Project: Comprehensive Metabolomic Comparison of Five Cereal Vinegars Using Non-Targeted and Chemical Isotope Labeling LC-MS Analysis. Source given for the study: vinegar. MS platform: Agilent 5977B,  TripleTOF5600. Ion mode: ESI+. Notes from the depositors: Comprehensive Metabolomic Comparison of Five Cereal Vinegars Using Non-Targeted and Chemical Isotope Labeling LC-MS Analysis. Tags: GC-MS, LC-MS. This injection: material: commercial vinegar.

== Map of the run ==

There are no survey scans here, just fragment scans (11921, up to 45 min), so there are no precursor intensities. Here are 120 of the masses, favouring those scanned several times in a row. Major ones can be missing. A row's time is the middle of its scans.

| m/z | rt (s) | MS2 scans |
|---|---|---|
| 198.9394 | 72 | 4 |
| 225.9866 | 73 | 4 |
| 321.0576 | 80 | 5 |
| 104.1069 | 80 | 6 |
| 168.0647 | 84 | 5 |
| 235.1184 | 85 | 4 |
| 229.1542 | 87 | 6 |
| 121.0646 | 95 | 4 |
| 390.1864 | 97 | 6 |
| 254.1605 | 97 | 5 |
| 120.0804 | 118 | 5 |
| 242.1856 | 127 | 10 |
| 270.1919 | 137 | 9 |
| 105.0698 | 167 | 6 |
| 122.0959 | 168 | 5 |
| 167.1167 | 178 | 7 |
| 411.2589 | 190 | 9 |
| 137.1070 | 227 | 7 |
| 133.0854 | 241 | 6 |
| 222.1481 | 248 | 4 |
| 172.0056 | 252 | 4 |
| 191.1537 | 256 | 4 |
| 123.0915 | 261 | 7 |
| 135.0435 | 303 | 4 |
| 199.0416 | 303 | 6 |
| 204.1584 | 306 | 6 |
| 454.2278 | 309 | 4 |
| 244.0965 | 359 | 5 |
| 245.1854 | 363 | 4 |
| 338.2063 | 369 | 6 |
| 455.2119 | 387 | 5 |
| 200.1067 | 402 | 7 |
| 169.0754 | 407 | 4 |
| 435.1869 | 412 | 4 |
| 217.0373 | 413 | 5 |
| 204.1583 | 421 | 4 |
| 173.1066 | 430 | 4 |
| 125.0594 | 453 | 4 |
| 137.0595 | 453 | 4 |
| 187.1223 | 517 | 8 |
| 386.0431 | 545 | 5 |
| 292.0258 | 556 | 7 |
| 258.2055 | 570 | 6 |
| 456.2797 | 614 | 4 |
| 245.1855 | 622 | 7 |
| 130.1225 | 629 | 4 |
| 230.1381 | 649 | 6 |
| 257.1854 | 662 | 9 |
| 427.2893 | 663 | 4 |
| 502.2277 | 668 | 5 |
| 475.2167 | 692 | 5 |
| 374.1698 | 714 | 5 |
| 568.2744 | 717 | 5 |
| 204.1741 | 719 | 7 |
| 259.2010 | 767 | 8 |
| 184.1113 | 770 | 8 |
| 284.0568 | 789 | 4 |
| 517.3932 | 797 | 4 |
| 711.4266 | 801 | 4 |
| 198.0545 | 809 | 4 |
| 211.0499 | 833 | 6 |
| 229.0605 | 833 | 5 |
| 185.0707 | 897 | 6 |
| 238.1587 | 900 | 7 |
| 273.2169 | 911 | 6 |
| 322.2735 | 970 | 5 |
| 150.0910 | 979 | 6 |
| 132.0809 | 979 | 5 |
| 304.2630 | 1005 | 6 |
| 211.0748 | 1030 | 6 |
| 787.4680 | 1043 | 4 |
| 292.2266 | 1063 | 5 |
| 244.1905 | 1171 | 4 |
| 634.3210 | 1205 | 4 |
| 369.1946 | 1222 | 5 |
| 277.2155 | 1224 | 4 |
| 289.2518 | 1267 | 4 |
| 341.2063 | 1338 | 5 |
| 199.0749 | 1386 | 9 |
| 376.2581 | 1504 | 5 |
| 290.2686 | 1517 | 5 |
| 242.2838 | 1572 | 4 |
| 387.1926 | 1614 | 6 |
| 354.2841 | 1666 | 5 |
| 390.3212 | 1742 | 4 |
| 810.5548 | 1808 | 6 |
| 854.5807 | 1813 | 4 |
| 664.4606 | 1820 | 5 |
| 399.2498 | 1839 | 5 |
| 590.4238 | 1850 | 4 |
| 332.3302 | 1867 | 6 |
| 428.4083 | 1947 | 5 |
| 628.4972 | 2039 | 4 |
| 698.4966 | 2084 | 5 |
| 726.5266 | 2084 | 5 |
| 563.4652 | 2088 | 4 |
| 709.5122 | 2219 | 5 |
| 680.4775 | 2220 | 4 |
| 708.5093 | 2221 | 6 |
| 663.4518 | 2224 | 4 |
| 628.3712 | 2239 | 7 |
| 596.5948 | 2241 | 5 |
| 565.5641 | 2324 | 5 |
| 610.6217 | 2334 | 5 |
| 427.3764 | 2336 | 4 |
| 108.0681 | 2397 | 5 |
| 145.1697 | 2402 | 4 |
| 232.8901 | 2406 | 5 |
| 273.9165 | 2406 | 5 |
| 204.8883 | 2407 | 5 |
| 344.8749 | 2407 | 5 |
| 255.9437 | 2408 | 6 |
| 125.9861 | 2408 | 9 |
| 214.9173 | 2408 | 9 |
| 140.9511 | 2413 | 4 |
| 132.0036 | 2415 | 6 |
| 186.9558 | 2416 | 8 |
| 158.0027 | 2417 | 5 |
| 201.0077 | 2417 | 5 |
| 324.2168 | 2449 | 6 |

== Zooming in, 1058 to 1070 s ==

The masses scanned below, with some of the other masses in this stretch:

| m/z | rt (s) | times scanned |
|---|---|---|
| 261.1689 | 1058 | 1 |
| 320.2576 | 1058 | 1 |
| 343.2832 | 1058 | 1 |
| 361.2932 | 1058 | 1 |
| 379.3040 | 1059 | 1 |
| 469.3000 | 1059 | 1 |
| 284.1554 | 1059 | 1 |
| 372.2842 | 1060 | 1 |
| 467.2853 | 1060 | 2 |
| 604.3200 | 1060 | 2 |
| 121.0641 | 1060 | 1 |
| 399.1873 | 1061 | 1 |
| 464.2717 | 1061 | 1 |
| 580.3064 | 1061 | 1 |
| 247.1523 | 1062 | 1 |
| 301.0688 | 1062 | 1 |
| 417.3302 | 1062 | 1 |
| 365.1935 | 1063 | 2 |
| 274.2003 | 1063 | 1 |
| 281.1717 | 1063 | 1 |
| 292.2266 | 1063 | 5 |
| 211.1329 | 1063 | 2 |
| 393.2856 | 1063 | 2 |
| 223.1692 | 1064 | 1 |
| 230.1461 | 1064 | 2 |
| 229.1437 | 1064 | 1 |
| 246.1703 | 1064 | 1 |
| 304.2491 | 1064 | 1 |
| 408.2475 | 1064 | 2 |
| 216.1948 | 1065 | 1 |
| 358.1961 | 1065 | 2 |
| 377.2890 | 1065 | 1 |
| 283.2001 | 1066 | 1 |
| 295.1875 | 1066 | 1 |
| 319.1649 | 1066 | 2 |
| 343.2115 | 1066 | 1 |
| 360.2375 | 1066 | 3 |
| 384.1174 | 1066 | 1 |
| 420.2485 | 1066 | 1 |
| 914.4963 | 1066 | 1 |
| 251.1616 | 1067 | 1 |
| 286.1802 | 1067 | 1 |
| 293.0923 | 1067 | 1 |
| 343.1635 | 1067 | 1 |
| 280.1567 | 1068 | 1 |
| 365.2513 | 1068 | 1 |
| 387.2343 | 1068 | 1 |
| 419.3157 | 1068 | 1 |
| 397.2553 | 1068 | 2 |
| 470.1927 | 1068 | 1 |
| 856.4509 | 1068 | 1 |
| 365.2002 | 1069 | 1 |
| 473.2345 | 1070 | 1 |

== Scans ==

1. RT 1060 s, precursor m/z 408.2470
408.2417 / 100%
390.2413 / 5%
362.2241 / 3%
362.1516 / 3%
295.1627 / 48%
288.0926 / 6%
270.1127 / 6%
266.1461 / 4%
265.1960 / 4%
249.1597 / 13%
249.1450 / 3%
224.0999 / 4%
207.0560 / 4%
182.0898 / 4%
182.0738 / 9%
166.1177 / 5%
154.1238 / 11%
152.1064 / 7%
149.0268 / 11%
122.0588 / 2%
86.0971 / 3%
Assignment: Fragments with one fitting formula: 154.1238 C9H16NO+, 86.0971 C5H12N+. No formula scored well. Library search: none.

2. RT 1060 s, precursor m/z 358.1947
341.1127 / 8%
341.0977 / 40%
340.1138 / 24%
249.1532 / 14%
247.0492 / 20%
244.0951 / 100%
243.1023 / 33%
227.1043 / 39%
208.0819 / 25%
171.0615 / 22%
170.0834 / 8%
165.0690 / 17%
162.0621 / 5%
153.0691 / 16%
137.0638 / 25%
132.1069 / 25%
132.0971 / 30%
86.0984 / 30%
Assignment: Ion formula probably C16H28N3O6+. This spectrum alone may not be enough to confirm it. Estimated probability 0.66.
Ranked candidates for C16H27N3O6 [M+H]+:
Ile-Pro-Glu, CCC(C)C(N)C(=O)N1CCCC1C(=O)NC(CCC(=O)O)C(=O)O, p=0.12
Leu-Pro-Glu, CC(C)CC(N)C(=O)N1CCCC1C(=O)NC(CCC(=O)O)C(=O)O, p=0.10
not listed, p=0.78
Annotated peaks:
153.0691 C12H9+
165.0690 C13H9+
171.0615 C3H11N2O6+ (C13H17N lost)
208.0819 C7H14NO6+ (C9H14N2 lost)
227.1043 C10H15N2O4+ (C6H13NO2 lost)
243.1023 C15H15O3+
244.0951 C11H16O6+•

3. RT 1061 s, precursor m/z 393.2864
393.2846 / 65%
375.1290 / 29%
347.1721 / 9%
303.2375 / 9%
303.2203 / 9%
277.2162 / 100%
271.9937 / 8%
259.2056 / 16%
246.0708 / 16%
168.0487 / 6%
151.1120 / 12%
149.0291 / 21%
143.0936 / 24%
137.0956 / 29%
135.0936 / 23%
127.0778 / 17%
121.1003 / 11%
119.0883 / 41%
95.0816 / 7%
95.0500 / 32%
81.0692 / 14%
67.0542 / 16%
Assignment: Fragments with one fitting formula: 95.0500 C6H7O+, 67.0542 C5H7+. No formula scored well. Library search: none.

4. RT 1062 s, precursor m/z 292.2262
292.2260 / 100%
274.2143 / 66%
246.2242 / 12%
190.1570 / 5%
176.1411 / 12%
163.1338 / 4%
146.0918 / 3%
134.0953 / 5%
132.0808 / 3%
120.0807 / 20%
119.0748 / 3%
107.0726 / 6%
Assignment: Fragments with one fitting formula: 132.0808 C9H10N+, 120.0807 C8H10N+. Often a marker: 120.0807 (phenylalanine immonium); isomers are possible. No formula scored well. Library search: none.

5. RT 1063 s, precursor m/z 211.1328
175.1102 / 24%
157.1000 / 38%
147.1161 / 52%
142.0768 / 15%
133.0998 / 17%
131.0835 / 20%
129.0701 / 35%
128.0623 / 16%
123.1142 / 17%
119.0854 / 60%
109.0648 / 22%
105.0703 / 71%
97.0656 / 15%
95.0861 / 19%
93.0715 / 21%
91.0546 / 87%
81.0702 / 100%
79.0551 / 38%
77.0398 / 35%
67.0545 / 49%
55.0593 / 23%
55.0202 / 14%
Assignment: The ion is C12H19O3+. Estimated probability 1.00.
Annotated peaks:
67.0545 C5H7+ (C7H12O3 lost)
79.0551 C6H7+ (C6H12O3 lost)
81.0702 C6H9+ (C6H10O3 lost)
91.0546 C7H7+ (C5H12O3 lost)
95.0861 C7H11+ (C5H8O3 lost)
97.0656 C6H9O+ (C6H10O2 lost)
105.0703 C8H9+ (C4H10O3 lost)
109.0648 C7H9O+ (C5H10O2 lost)
119.0854 C9H11+ (C3H8O3 lost)
128.0623 C10H8+•
129.0701 C10H9+
142.0768 C11H10+•
147.1161 C11H15+ (CH2O2 + H2O lost)

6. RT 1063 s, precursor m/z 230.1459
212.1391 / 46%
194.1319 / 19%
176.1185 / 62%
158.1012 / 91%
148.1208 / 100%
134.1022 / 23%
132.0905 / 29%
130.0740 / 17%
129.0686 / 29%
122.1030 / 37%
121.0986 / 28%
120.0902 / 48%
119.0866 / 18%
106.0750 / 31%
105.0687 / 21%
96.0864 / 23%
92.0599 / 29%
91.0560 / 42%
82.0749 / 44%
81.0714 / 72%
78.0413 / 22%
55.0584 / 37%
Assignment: The ion is C12H21O4+. The selected precursor is its M+1 isotope peak.

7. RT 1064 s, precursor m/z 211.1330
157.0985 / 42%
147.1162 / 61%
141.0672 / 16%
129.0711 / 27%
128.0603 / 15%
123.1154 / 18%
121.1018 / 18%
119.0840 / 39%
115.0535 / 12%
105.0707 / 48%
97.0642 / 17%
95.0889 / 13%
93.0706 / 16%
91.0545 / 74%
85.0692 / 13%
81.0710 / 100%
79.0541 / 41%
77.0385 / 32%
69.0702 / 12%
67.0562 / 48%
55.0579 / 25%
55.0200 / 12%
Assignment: Tentatively the lipid FA 12:2;O2 (C12H20O4, [M+H-H2O]+). This scan alone may not settle the call. Estimated probability 0.55.
Annotated peaks:
69.0702 C5H9+ (C7H10O3 lost)
77.0385 C6H5+ (C6H14O3 lost)
79.0541 C6H7+ (C6H12O3 lost)
81.0710 C6H9+ (C6H10O3 lost)
91.0545 C7H7+ (C5H12O3 lost)
93.0706 C7H9+ (C5H10O3 lost)
97.0642 C6H9O+ (C6H10O2 lost)
105.0707 C8H9+ (C4H10O3 lost)
115.0535 C9H7+
121.1018 C9H13+ (C3H6O3 lost)
129.0711 C10H9+
147.1162 C11H15+ (CH2O2 + H2O lost)

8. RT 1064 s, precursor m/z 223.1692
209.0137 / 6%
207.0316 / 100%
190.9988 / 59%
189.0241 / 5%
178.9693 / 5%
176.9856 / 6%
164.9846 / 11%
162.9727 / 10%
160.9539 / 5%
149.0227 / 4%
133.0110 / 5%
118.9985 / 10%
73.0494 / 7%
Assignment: Ion formula probably C14H23O2+. This spectrum alone may not be enough to confirm it. Some main peaks are unassigned, so the spectrum may be mixed.

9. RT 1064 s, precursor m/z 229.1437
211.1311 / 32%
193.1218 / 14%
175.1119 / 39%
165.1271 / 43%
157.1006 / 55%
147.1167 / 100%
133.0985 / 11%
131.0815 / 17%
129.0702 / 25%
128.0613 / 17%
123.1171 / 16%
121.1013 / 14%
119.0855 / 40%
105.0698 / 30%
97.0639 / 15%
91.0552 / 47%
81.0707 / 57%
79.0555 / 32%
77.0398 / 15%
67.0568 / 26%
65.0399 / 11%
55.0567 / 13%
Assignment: Comes out with scan 7, and together they fit one molecule, C12H20O4, as [M+H-H2O]+ there and [M+H]+ here. That would make the ion C12H21O4+.
Annotated peaks:
77.0398 C6H5+
81.0707 C6H9+ (C6H12O4 lost)
91.0552 C7H7+
97.0639 C6H9O+ (C6H12O3 lost)
105.0698 C8H9+
119.0855 C9H11+
121.1013 C9H13+ (C3H8O4 lost)
123.1171 C9H15+ (C3H6O4 lost)
128.0613 C10H8+•
129.0702 C10H9+
147.1167 C11H15+
157.1006 C12H13+
165.1271 C11H17O+ (CH2O2 + H2O lost)
175.1119 C12H15O+ (3 H2O lost)
193.1218 C12H17O2+ (2 H2O lost)

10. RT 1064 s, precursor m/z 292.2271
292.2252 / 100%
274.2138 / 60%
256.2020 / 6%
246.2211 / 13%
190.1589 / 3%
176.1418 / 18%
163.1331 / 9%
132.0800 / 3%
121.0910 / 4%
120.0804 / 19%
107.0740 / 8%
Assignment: Fragments with one fitting formula: 120.0804 C8H10N+. Often a marker: 120.0804 (phenylalanine immonium); isomers are possible. No formula scored well. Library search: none.

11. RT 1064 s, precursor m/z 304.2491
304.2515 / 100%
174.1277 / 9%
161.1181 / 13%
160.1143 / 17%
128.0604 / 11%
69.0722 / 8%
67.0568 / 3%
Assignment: Fragments with one fitting formula: 161.1181 C8H17O3+. No formula scored well. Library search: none.

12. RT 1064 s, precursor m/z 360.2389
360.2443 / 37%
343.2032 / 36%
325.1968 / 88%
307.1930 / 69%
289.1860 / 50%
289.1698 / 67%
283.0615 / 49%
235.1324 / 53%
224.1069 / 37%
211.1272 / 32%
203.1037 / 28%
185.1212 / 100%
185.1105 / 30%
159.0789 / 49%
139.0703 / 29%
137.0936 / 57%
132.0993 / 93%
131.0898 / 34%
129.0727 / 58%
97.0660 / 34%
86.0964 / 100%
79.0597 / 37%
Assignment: Fragments with one fitting formula: 86.0964 C5H12N+. Often a marker: 86.0964 (leucine or isoleucine immonium); isomers are possible. No formula scored well. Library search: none.

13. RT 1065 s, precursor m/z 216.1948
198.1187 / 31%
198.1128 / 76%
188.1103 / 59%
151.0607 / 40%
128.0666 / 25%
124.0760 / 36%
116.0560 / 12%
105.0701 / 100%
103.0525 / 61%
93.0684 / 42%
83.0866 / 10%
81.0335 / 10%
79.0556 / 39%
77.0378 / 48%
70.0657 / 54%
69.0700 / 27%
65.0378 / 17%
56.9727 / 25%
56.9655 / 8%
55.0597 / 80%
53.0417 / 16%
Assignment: Ion formula probably C12H26NO2+.

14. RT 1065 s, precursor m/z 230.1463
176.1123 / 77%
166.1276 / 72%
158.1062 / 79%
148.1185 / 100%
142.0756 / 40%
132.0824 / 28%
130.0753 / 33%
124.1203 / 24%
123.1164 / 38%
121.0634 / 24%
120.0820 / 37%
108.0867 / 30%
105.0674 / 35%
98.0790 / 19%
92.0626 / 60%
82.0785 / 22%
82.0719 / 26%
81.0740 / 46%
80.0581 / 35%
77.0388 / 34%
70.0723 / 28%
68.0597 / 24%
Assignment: No formula scored well. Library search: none.

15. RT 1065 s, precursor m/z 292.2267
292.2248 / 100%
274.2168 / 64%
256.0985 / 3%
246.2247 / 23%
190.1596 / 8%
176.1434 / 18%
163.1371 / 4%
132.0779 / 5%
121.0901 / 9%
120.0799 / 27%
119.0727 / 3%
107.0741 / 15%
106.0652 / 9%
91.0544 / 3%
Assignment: Precursor loses H2O to 274.2168. Fragments with one fitting formula: 106.0652 C7H8N+. No formula scored well. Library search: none.

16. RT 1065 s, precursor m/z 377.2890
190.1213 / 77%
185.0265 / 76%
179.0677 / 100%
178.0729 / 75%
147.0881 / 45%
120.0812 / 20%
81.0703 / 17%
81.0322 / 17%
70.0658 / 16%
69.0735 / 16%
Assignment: Fragments with one fitting formula: 120.0812 C8H10N+, 81.0703 C6H9+, 70.0658 C4H8N+. Often a marker: 120.0812 (phenylalanine immonium), 70.0658 (proline immonium); isomers are possible. No formula scored well. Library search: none.

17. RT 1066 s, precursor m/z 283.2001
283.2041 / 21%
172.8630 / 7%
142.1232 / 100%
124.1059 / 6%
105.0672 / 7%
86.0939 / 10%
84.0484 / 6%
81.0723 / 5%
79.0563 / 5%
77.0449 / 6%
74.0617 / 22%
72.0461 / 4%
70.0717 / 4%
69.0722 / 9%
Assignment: Fragments with one fitting formula: 142.1232 C8H16NO+. Candidate ion formulas, none certain: C15H27N2O3+, score 0.14. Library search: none.

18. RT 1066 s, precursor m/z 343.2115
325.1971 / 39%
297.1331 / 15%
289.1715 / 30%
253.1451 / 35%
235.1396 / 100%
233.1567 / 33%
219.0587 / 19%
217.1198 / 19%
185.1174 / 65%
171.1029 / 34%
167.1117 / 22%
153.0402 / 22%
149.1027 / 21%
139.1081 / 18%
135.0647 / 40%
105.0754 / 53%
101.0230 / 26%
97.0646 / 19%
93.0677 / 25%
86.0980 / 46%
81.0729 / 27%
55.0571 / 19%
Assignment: Fragments with one fitting formula: 101.0230 C4H5O3+. No formula scored well. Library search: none.

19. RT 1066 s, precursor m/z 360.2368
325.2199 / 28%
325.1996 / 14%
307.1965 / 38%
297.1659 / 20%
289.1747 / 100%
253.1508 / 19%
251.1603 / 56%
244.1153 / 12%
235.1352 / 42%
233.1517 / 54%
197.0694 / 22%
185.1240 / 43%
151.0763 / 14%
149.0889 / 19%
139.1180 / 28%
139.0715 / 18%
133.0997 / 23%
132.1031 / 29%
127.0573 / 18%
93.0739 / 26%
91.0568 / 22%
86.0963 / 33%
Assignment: Precursor loses H2O + NH3 to 325.1996. Fragments with one fitting formula: 132.1031 C6H14NO2+, 86.0963 C5H12N+. Often a marker: 86.0963 (leucine or isoleucine immonium); isomers are possible. No formula scored well. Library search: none.

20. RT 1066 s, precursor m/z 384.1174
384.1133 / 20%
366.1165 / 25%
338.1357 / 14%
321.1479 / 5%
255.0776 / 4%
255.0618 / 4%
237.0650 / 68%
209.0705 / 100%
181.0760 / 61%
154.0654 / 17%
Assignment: Ion C19H18N3O6+, likely [M+H]+ of C19H17N3O6; structure open. Estimated probability 0.87. Class: Carboxylic acids and derivatives.
Ranked candidates for C19H17N3O6 [M+H]+:
CC(=O)c1nc(C(=O)NC(CCC(=O)O)C(=O)O)cc2c1[nH]c1ccccc12, p=0.48
not listed, p=0.52
Annotated peaks:
154.0654 C11H8N+
181.0760 C12H9N2+
209.0705 C13H9N2O+ (C6H9NO5 lost)
237.0650 C14H9N2O2+ (C5H9NO4 lost)
255.0618 C10H11N2O6+ (C9H7N lost)
255.0776 C14H11N2O3+ (C5H7NO3 lost)

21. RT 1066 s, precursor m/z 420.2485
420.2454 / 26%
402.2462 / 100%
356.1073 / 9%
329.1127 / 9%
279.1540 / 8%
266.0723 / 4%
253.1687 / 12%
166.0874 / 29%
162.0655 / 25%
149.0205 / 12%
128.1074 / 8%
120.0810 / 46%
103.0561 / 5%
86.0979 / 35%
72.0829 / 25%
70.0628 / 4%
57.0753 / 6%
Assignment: Fragments with one fitting formula: 166.0874 C9H12NO2+, 120.0810 C8H10N+. Often a marker: 120.0810 (phenylalanine immonium); isomers are possible. No formula scored well. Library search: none.

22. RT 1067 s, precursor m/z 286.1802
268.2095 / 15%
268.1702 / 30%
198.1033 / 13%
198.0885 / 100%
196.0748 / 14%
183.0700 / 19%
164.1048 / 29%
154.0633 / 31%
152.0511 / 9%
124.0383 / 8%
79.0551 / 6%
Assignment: Precursor loses H2O to 268.1702. Fragments with one fitting formula: 79.0551 C6H7+. No formula scored well. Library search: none.

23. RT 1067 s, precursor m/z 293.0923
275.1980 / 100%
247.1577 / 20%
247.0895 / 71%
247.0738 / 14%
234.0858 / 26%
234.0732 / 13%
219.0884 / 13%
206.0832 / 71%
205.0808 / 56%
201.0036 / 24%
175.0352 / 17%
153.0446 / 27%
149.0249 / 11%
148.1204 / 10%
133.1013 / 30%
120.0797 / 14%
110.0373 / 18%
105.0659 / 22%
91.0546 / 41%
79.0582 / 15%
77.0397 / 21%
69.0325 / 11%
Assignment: Ion formula probably C17H13N2O3+.

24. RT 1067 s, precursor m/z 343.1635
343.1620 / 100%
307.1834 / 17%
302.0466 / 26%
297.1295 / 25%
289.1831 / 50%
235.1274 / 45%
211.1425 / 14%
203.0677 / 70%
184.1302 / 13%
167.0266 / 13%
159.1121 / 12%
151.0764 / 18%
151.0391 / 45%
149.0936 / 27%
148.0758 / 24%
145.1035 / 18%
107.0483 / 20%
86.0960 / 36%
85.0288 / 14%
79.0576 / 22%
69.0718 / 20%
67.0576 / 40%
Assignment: Fragments with one fitting formula: 151.0764 C9H11O2+, 86.0960 C5H12N+, 85.0288 C4H5O2+. Often a marker: 86.0960 (leucine or isoleucine immonium); isomers are possible. No formula scored well. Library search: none.

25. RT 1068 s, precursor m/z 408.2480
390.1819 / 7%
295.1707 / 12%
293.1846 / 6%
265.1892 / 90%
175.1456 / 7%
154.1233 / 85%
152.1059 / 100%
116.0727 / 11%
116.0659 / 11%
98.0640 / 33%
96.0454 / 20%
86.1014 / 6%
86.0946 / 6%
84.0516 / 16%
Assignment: Fragments with one fitting formula: 154.1233 C9H16NO+, 96.0454 C5H6NO+. No formula scored well. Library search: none.

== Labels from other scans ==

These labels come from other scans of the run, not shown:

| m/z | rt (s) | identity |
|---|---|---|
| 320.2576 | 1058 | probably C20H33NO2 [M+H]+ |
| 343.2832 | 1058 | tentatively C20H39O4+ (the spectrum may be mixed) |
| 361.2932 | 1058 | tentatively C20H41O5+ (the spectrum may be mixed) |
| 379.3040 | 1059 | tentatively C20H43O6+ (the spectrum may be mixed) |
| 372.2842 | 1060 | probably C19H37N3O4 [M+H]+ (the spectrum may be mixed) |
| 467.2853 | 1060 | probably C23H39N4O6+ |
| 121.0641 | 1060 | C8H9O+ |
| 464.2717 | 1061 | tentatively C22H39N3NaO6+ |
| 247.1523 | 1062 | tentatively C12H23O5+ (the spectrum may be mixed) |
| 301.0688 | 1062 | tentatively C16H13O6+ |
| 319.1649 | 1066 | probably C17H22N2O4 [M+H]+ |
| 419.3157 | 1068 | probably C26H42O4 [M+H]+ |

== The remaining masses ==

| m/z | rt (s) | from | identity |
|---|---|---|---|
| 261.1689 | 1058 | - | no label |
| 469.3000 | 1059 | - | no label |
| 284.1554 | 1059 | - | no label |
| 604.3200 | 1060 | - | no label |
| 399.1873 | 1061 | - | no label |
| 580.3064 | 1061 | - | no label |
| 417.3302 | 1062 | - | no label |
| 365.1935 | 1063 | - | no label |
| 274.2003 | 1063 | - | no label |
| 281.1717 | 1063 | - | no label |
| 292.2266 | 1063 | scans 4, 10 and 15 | no label |
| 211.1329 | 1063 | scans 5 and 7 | tentatively FA 12:2;O2, C12H20O4 [M+H-H2O]+ |
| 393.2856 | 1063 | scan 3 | no label |
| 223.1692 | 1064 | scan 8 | tentatively C14H23O2+ (the spectrum may be mixed) |
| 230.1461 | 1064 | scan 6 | perhaps an isotope peak of C12H21O4+ |
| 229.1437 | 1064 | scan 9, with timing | probably [M+H]+ of the molecule that gives 211.1329 (tentatively FA 12:2;O2) |
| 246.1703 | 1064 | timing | probably [M+NH4]+ of the molecule that gives 211.1329 (tentatively FA 12:2;O2) |
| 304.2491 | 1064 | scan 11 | no label |
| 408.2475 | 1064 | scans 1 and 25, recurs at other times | no label (perhaps background, or a peak's tail) |
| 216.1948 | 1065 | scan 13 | tentatively C12H26NO2+ |
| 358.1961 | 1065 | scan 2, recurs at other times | tentatively C16H28N3O6+ (perhaps background, or a peak's tail) |
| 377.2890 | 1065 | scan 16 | no label |
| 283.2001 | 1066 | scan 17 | no label |
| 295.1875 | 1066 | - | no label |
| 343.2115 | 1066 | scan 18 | no label |
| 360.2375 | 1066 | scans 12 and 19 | no label |
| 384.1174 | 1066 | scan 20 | probably C19H17N3O6 [M+H]+ |
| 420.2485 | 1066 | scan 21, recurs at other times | no label (perhaps background, or a peak's tail) |
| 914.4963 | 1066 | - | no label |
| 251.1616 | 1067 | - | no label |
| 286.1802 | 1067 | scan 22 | no label |
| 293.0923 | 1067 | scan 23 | tentatively C17H13N2O3+ |
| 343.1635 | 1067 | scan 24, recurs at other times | no label (perhaps background, or a peak's tail) |
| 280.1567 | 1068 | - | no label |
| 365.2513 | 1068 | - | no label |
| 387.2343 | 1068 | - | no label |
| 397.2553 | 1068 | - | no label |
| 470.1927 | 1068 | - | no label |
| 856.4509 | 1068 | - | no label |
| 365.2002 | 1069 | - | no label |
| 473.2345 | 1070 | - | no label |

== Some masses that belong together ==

- At 1063 s, 3 masses probably come from one molecule, tentatively FA 12:2;O2 (C12H20O4): 211.1329 [M+H-H2O]+, 229.1437 [M+H]+ and 246.1703 [M+NH4]+.